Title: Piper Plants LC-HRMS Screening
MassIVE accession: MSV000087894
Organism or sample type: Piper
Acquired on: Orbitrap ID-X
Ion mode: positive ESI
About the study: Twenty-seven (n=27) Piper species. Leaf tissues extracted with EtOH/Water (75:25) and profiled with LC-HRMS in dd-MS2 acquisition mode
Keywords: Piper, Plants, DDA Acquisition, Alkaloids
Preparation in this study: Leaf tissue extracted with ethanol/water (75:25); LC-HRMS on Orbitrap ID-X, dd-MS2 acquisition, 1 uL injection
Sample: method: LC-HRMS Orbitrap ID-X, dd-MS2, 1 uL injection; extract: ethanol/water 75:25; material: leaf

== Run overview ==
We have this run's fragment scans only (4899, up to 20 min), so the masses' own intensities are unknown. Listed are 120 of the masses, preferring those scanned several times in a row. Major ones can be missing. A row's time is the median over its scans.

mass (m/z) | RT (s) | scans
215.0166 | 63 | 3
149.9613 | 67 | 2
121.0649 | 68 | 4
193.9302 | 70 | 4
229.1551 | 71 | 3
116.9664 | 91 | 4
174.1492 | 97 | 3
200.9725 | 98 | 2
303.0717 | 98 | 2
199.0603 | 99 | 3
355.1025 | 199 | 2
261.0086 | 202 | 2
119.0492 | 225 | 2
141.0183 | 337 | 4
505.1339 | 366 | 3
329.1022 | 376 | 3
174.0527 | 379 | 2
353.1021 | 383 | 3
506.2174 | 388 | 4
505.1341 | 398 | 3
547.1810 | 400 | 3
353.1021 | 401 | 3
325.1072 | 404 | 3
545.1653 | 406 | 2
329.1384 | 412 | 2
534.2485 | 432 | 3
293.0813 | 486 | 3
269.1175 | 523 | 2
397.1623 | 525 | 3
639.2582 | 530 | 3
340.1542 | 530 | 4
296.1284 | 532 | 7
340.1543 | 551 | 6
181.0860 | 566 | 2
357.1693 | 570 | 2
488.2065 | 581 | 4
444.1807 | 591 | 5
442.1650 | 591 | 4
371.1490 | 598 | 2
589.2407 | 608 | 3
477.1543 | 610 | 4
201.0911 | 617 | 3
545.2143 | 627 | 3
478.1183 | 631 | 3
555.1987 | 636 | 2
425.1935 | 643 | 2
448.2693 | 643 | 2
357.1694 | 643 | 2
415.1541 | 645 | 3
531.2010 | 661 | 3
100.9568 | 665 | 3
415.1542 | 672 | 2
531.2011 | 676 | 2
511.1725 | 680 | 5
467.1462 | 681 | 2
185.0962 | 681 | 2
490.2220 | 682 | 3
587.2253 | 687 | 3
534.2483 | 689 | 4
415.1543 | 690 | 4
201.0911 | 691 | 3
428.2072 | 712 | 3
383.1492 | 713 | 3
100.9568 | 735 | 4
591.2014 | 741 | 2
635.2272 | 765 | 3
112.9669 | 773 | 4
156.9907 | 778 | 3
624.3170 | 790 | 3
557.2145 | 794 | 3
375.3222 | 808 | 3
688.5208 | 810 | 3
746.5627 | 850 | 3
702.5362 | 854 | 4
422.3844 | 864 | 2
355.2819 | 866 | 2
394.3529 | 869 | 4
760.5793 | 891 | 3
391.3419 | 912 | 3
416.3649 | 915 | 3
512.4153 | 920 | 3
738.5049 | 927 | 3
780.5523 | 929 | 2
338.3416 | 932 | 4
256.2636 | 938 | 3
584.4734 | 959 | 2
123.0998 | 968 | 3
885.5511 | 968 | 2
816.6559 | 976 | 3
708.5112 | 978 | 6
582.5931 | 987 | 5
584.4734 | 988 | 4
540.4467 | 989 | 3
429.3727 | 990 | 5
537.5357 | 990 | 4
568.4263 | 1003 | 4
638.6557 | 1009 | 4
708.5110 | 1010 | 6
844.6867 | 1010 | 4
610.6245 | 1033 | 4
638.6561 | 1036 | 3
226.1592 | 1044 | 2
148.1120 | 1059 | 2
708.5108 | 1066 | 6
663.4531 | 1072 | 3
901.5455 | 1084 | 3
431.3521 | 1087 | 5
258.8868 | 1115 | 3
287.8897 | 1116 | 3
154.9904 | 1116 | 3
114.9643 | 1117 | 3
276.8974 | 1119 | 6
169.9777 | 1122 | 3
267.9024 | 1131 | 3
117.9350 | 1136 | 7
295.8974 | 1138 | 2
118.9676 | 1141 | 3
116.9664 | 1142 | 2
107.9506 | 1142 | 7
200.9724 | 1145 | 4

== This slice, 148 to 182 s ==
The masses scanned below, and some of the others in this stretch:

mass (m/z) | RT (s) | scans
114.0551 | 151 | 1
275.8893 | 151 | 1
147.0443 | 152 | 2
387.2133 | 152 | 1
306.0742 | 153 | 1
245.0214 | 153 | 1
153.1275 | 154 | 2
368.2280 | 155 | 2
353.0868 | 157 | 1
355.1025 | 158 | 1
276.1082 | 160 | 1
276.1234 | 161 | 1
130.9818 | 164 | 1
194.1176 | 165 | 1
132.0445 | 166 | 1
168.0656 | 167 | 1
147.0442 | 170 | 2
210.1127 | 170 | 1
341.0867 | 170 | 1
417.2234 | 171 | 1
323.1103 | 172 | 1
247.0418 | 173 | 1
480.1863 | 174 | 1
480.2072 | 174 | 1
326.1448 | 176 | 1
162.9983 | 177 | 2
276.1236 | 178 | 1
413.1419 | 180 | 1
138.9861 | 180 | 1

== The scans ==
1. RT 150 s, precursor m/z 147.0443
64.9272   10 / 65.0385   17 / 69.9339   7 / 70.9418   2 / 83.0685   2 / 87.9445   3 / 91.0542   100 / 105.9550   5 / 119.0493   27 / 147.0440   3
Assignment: The ion is C9H7O2+. (p = 1.00).
Peak assignments: 147.0440 C9H7O2+ precursor; 119.0493 C8H7O+ (loss of CO); 91.0542 C7H7+ (loss of C2O2); 65.0385 C5H5+ (loss of C4H2O2)

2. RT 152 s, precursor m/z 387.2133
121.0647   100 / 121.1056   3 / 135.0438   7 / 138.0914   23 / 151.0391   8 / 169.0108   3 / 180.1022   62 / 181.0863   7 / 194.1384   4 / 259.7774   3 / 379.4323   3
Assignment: C18H31N2O7+; most likely C18H27NO7 as [M+NH4]+. No structure assigned. (p = 0.73).
Peak assignments: 181.0863 C10H13O3+; 180.1022 C10H14NO2+; 151.0391 C8H7O3+; 138.0914 C8H12NO+; 135.0438 C8H7O2+; 121.0647 C8H9O+

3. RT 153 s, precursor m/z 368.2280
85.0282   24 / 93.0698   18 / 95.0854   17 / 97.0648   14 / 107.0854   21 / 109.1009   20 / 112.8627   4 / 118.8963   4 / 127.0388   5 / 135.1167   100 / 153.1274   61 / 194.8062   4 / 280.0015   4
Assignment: C16H34NO8+; most likely C16H30O8 as [M+NH4]+. No structure assigned. (p = 0.95).
Peak assignments: 153.1274 C10H17O+; 135.1167 C10H15+; 127.0388 C6H7O3+; 109.1009 C8H13+; 107.0854 C8H11+; 97.0648 C6H9O+; 95.0854 C7H11+; 93.0698 C7H9+; 85.0282 C4H5O2+

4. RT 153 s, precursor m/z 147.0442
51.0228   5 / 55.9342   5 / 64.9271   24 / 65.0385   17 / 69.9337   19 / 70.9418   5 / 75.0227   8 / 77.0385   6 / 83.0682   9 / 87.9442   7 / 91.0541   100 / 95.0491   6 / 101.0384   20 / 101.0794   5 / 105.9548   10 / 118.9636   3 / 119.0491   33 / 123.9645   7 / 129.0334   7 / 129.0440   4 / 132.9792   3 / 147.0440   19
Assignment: The ion is C9H7O2+. (p = 1.00).
Peak assignments: 147.0440 C9H7O2+ precursor; 129.0334 C9H5O+ (loss of H2O); 119.0491 C8H7O+ (loss of CO); 101.0384 C8H5+ (loss of CH2O2); 91.0541 C7H7+ (loss of C2O2); 77.0385 C6H5+ (loss of C3H2O2); 65.0385 C5H5+ (loss of C4H2O2); 51.0228 C4H3+ (loss of C5H4O2)

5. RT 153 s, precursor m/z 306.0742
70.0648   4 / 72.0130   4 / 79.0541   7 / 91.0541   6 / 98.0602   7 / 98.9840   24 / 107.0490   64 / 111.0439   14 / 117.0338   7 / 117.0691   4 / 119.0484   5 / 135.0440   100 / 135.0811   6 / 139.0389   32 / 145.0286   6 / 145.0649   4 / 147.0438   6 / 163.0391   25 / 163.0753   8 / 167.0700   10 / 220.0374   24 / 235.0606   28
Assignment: Low-mass fragments fit 139.0389 C7H7O3+, 111.0439 C6H7O2+, 107.0490 C7H7O+, 98.0602 C5H8NO+, 91.0541 C7H7+, 79.0541 C6H7+. Ranked ion formulas (unconfirmed): C11H17NO7P+ 0.48; C12H17ClNO6+ 0.19. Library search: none.

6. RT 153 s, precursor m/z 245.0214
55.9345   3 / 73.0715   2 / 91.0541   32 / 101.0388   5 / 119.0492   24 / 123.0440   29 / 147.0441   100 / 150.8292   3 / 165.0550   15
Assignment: Mass differences fit HPO3 to 165.0550, H3PO4 to 147.0441. Ranked ion formulas (unconfirmed): C9H10O6P+ 0.53; C10H10ClO5+ 0.40. The first would be C9H9O6P as [M+H]+. Assuming C9H10O6P+: assigned ions: 165.0550 C9H9O3+, 147.0441 C9H7O2+, 123.0440 C7H7O2+, 119.0492 C8H7O+, 101.0388 C8H5+, 91.0541 C7H7+. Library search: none.

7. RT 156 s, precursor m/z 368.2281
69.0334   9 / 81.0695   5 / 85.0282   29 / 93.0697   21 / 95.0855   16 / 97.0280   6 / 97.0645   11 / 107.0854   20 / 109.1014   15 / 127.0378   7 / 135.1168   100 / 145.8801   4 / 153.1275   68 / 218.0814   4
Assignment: C16H34NO8+; most likely C16H30O8 as [M+NH4]+. No structure assigned. (p = 0.96). Likely class: Prenol lipids.
Peak assignments: 153.1275 C10H17O+; 135.1168 C10H15+; 109.1014 C8H13+; 107.0854 C8H11+; 97.0645 C6H9O+; 97.0280 C5H5O2+; 95.0855 C7H11+; 93.0697 C7H9+; 85.0282 C4H5O2+; 81.0695 C6H9+; 69.0334 C4H5O+

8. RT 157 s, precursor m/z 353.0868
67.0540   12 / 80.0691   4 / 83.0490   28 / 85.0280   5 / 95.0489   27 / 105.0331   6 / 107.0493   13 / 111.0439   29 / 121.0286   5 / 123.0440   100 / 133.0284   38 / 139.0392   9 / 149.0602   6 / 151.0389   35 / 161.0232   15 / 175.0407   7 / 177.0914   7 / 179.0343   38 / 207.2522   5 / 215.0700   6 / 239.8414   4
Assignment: Tentatively Chlorogenoquinone (Not validated), O=C(C=CC1=CC(=O)C(=O)C=C1)OC1CC(O)(C(=O)O)CC(O)C1O or a related isomer (C16H16O9, [M+H]+). (p = 0.57).
Structure candidates for C16H16O9 [M+H]+, most likely first: Chlorogenoquinone (Not validated), O=C(C=CC1=CC(=O)C(=O)C=C1)OC1CC(O)(C(=O)O)CC(O)C1O: 36%; not listed: 64%
Peak assignments: 215.0700 C13H11O3+; 179.0343 C9H7O4+; 177.0914 C11H13O2+; 161.0232 C9H5O3+; 151.0389 C8H7O3+; 149.0602 C9H9O2+; 139.0392 C7H7O3+; 133.0284 C8H5O2+; 123.0440 C7H7O2+; 121.0286 C7H5O2+; 111.0439 C6H7O2+; 107.0493 C7H7O+; 105.0331 C7H5O+; 95.0489 C6H7O+; 85.0280 C4H5O2+; 83.0490 C5H7O+; 67.0540 C5H7+

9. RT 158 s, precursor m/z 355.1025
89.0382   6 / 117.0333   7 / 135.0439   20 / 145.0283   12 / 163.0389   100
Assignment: Putatively Chlorogenic Acid (C16H18O9, [M+H]+): O=C(C=Cc1ccc(O)c(O)c1)OC1CC(O)(C(=O)O)CC(O)C1O The isomer Cryptochlorogenic acid (O=C(C=Cc1ccc(O)c(O)c1)OC1C(O)CC(O)(C(=O)O)CC1O) fits about as well. Class: Organic oxygen compounds / Organooxygen compounds.
Peak assignments: 163.0389 C9H7O3+; 145.0283 C9H5O2+; 135.0439 C8H7O2+; 117.0333 C8H5O+; 89.0382 C7H5+

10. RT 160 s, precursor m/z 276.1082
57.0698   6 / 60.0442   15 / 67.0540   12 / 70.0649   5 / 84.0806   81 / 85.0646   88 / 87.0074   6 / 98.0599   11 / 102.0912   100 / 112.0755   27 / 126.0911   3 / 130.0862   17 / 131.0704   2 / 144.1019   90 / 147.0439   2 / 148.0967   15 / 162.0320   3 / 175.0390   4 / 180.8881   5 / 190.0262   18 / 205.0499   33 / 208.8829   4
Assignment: The ion is C11H18NO7+. (p = 0.97). Likely class: Carboxylic acids and derivatives.
Peak assignments: 205.0499 C11H9O4+; 190.0262 C10H6O4+•; 175.0390 C10H7O3+; 148.0967 C6H14NO3+; 144.1019 C7H14NO2+; 130.0862 C6H12NO2+; 112.0755 C6H10NO+; 102.0912 C5H12NO+; 98.0599 C5H8NO+; 87.0074 C3H3O3+; 85.0646 C5H9O+; 84.0806 C5H10N+; 70.0649 C4H8N+; 67.0540 C5H7+; 60.0442 C2H6NO+; 57.0698 C4H9+

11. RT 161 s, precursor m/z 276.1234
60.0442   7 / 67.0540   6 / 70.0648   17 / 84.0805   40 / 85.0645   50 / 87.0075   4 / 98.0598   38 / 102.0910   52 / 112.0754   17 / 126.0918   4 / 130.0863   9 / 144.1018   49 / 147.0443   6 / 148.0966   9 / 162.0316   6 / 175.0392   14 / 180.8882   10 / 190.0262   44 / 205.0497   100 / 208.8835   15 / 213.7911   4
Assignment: The ion is C15H18NO4+. (p = 0.99).
Peak assignments: 205.0497 C11H9O4+ (loss of C4H9N); 190.0262 C10H6O4+•; 175.0392 C10H7O3+; 147.0443 C9H7O2+; 144.1018 C7H14NO2+; 130.0863 C6H12NO2+; 126.0918 C7H12NO+; 112.0754 C6H10NO+; 102.0910 C5H12NO+; 98.0598 C5H8NO+; 87.0075 C3H3O3+; 85.0645 C5H9O+; 84.0805 C5H10N+; 70.0648 C4H8N+; 67.0540 C5H7+; 60.0442 C2H6NO+

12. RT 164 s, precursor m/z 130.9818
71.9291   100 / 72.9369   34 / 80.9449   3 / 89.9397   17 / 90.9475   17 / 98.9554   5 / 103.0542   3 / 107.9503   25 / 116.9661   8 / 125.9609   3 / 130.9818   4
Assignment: Likely inorganic or metal-containing ion. (p = 0.80)

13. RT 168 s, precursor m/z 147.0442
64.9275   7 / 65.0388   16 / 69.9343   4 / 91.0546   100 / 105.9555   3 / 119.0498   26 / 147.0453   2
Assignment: The ion is C9H7O2+. (p = 1.00).
Peak assignments: 147.0453 C9H7O2+ precursor; 119.0498 C8H7O+ (loss of CO); 91.0546 C7H7+ (loss of C2O2); 65.0388 C5H5+ (loss of C4H2O2)

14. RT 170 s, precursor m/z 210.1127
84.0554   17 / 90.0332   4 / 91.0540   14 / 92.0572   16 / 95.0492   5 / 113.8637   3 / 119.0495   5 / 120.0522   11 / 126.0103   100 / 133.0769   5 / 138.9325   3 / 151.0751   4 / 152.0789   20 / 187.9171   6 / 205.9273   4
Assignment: The ion is C11H16NO3+. Some main peaks are unassigned, so the spectrum may be mixed.

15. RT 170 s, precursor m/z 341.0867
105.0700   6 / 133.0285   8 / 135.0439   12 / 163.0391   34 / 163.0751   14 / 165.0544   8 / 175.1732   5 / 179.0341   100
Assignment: The ion is C15H17O9+. (p = 1.00).
Peak assignments: 179.0341 C9H7O4+; 165.0544 C9H9O3+; 163.0751 C10H11O2+; 163.0391 C9H7O3+; 135.0439 C8H7O2+; 133.0285 C8H5O2+; 105.0700 C8H9+

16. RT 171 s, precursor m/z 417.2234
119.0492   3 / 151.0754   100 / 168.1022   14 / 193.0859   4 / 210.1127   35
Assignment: Ranked ion formulas (unconfirmed): C19H33N2O8+ 0.70. Assuming C19H33N2O8+: fragments: 210.1127 C11H16NO3+, 168.1022 C9H14NO2+, 151.0754 C9H11O2+. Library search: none.

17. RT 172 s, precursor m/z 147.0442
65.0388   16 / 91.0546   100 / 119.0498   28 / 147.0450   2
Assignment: The ion is C9H7O2+. (p = 1.00).
Peak assignments: 147.0450 C9H7O2+ precursor; 119.0498 C8H7O+ (loss of CO); 91.0546 C7H7+ (loss of C2O2); 65.0388 C5H5+ (loss of C4H2O2)

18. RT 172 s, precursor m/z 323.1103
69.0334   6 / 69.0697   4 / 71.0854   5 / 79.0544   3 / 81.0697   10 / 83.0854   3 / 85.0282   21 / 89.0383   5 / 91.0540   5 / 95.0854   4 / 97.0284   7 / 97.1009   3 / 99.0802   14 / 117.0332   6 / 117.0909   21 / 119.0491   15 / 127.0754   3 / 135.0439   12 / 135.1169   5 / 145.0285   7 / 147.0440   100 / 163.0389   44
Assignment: Tentatively Salidroside, OCC1OC(OCCc2ccc(O)cc2)C(O)C(O)C1O or a related isomer (C14H20O7, [M+Na]+). This ion alone may not settle the call. (p = 0.53).
Peak assignments: 163.0389 C9H7O3+; 147.0440 C9H7O2+; 145.0285 C9H5O2+; 135.1169 C10H15+; 135.0439 C8H7O2+; 119.0491 C8H7O+; 117.0909 C6H13O2+; 117.0332 C8H5O+; 99.0802 C6H11O+; 97.0284 C5H5O2+; 91.0540 C7H7+; 89.0383 C7H5+; 85.0282 C4H5O2+; 81.0697 C6H9+; 71.0854 C5H11+; 69.0334 C4H5O+

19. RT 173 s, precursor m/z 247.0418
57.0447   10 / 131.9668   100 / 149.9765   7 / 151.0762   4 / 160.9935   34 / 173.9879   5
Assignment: Neutral formula C8H11ClN4OS ([M+H]+); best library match Thiamethoxam desnitro, SMILES CN1COCN(Cc2cnc(Cl)s2)C1=N.
Peak assignments: 173.9879 C5H5ClN3S+ (loss of C3H7NO); 160.9935 C5H6ClN2S+ (loss of C3H6N2O); 149.9765 C4H5ClNOS+ (loss of C4H7N3); 131.9668 C4H3ClNS+; 57.0447 C2H5N2+

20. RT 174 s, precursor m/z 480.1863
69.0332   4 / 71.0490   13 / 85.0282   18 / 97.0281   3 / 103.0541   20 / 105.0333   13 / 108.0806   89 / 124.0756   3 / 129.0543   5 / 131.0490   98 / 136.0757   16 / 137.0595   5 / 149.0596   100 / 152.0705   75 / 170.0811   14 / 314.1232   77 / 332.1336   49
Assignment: The ion is C23H30NO10+. (p = 0.95).
Peak assignments: 332.1336 C14H22NO8+; 314.1232 C14H20NO7+; 170.0811 C8H12NO3+; 152.0705 C8H10NO2+; 149.0596 C9H9O2+; 137.0595 C8H9O2+; 136.0757 C8H10NO+; 131.0490 C9H7O+; 129.0543 C6H9O3+; 108.0806 C7H10N+; 105.0333 C7H5O+; 103.0541 C8H7+; 85.0282 C4H5O2+; 71.0490 C4H7O+

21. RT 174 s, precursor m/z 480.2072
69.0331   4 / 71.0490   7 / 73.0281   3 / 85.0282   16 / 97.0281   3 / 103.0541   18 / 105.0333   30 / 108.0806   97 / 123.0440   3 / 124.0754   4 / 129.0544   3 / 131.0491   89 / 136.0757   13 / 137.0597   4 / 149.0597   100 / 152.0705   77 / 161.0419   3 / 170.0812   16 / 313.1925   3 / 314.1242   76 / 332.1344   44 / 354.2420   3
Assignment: Ion formula probably C20H34NO12+. (p = 0.58).
Peak assignments: 332.1344 C14H22NO8+; 170.0812 C8H12NO3+; 152.0705 C8H10NO2+; 149.0597 C9H9O2+; 137.0597 C8H9O2+; 136.0757 C8H10NO+; 131.0491 C9H7O+; 108.0806 C7H10N+; 105.0333 C7H5O+; 103.0541 C8H7+; 85.0282 C4H5O2+; 71.0490 C4H7O+

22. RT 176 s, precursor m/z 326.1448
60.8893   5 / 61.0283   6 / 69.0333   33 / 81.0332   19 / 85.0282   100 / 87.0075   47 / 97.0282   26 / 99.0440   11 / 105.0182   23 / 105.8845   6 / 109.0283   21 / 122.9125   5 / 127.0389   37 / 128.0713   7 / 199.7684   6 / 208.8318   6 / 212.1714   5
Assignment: C12H24NO9+; most likely C12H20O9 as [M+NH4]+. No structure assigned. (p = 0.94). Likely class: Organooxygen compounds.
Structure candidates for C12H20O9 [M+NH4]+, most likely first: CC(C)OC1OC(COC(=O)CC(=O)O)C(O)C(O)C1O (in silico): 15%; CCCOC1OC(COC(=O)CC(=O)O)C(O)C(O)C1O (in silico): 7%; not listed: 78%
Peak assignments: 127.0389 C6H7O3+; 109.0283 C6H5O2+; 105.0182 C3H5O4+; 99.0440 C5H7O2+; 97.0282 C5H5O2+; 87.0075 C3H3O3+; 85.0282 C4H5O2+; 81.0332 C5H5O+; 69.0333 C4H5O+; 61.0283 C2H5O2+

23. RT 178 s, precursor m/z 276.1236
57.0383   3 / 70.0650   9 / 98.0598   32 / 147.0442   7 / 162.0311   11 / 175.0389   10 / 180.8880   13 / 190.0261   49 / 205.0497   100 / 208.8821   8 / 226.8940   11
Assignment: C15H18NO4+; most likely C15H17NO4 as [M+H]+. No structure assigned. (p = 0.98).
Structure candidates for C15H17NO4 [M+H]+, most likely first: COc1cc2c(cc1C=CC(=O)N1CCCC1)OCO2: 49%; COc1cc(C=CC(=O)N2CCCC2)cc2c1OCO2: 5%; not listed: 46%
Peak assignments: 205.0497 C11H9O4+ (loss of C4H9N); 190.0261 C10H6O4+•; 175.0389 C10H7O3+; 162.0311 C9H6O3+•; 147.0442 C9H7O2+; 98.0598 C5H8NO+; 70.0650 C4H8N+

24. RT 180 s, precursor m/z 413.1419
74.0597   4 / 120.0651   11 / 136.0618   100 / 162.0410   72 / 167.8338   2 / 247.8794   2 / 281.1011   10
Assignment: N6-Threonylcarbamoyladenosine, C15H20N6O8, [M+H]+, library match (level 2). SMILES CC(O)C(NC(=O)Nc1ncnc2c1ncn2C1OC(CO)C(O)C1O)C(=O)O. Compound class: Nucleosides, nucleotides, and analogues > Purine nucleosides.
Peak assignments: 162.0410 C6H4N5O+; 136.0618 C5H6N5+ protonated adenine; 120.0651 C4H10NO3+; 74.0597 C3H8NO+

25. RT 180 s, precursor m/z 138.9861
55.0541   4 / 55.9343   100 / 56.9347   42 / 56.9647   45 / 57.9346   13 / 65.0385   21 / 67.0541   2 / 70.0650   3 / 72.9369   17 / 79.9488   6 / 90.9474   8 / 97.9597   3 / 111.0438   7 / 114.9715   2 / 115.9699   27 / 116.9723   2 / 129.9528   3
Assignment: Likely inorganic or metal-containing ion. (p = 0.80)

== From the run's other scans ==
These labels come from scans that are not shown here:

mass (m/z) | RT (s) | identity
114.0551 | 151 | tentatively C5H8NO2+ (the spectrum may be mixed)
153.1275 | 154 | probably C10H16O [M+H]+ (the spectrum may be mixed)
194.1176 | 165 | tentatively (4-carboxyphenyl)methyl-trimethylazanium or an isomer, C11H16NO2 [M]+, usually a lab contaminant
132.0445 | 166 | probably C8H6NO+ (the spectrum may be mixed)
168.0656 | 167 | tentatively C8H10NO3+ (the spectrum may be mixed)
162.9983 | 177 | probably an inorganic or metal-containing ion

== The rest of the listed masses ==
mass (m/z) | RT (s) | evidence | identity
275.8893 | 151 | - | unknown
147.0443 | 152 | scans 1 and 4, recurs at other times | C9H7O2+ (perhaps background, or a peak's tail)
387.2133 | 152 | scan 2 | probably C18H27NO7 [M+NH4]+
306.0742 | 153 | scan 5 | unknown
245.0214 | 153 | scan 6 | unknown
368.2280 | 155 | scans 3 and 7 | probably C16H30O8 [M+NH4]+
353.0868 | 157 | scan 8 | tentatively Chlorogenoquinone (Not validated) or an isomer, C16H16O9 [M+H]+
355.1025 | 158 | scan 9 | putatively Chlorogenic Acid or an isomer, C16H18O9 [M+H]+
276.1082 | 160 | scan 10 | C11H18NO7+
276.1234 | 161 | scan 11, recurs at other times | C15H18NO4+ (perhaps background, or a peak's tail)
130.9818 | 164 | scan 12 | probably an inorganic or metal-containing ion
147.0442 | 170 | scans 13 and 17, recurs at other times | C9H7O2+ (perhaps background, or a peak's tail)
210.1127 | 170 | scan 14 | probably C11H16NO3+ (the spectrum may be mixed)
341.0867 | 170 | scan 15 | C15H17O9+
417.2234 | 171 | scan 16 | unknown
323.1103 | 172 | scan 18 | tentatively Salidroside or an isomer, C14H20O7 [M+Na]+
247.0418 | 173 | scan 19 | putatively Thiamethoxam desnitro, C8H11ClN4OS [M+H]+
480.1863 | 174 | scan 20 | C23H30NO10+
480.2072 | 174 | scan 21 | tentatively C20H34NO12+
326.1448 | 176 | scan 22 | probably C12H20O9 [M+NH4]+
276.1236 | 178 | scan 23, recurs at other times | probably C15H17NO4 [M+H]+ (perhaps background, or a peak's tail)
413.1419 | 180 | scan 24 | putatively N6-Threonylcarbamoyladenosine, C15H20N6O8 [M+H]+
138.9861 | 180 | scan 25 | probably an inorganic or metal-containing ion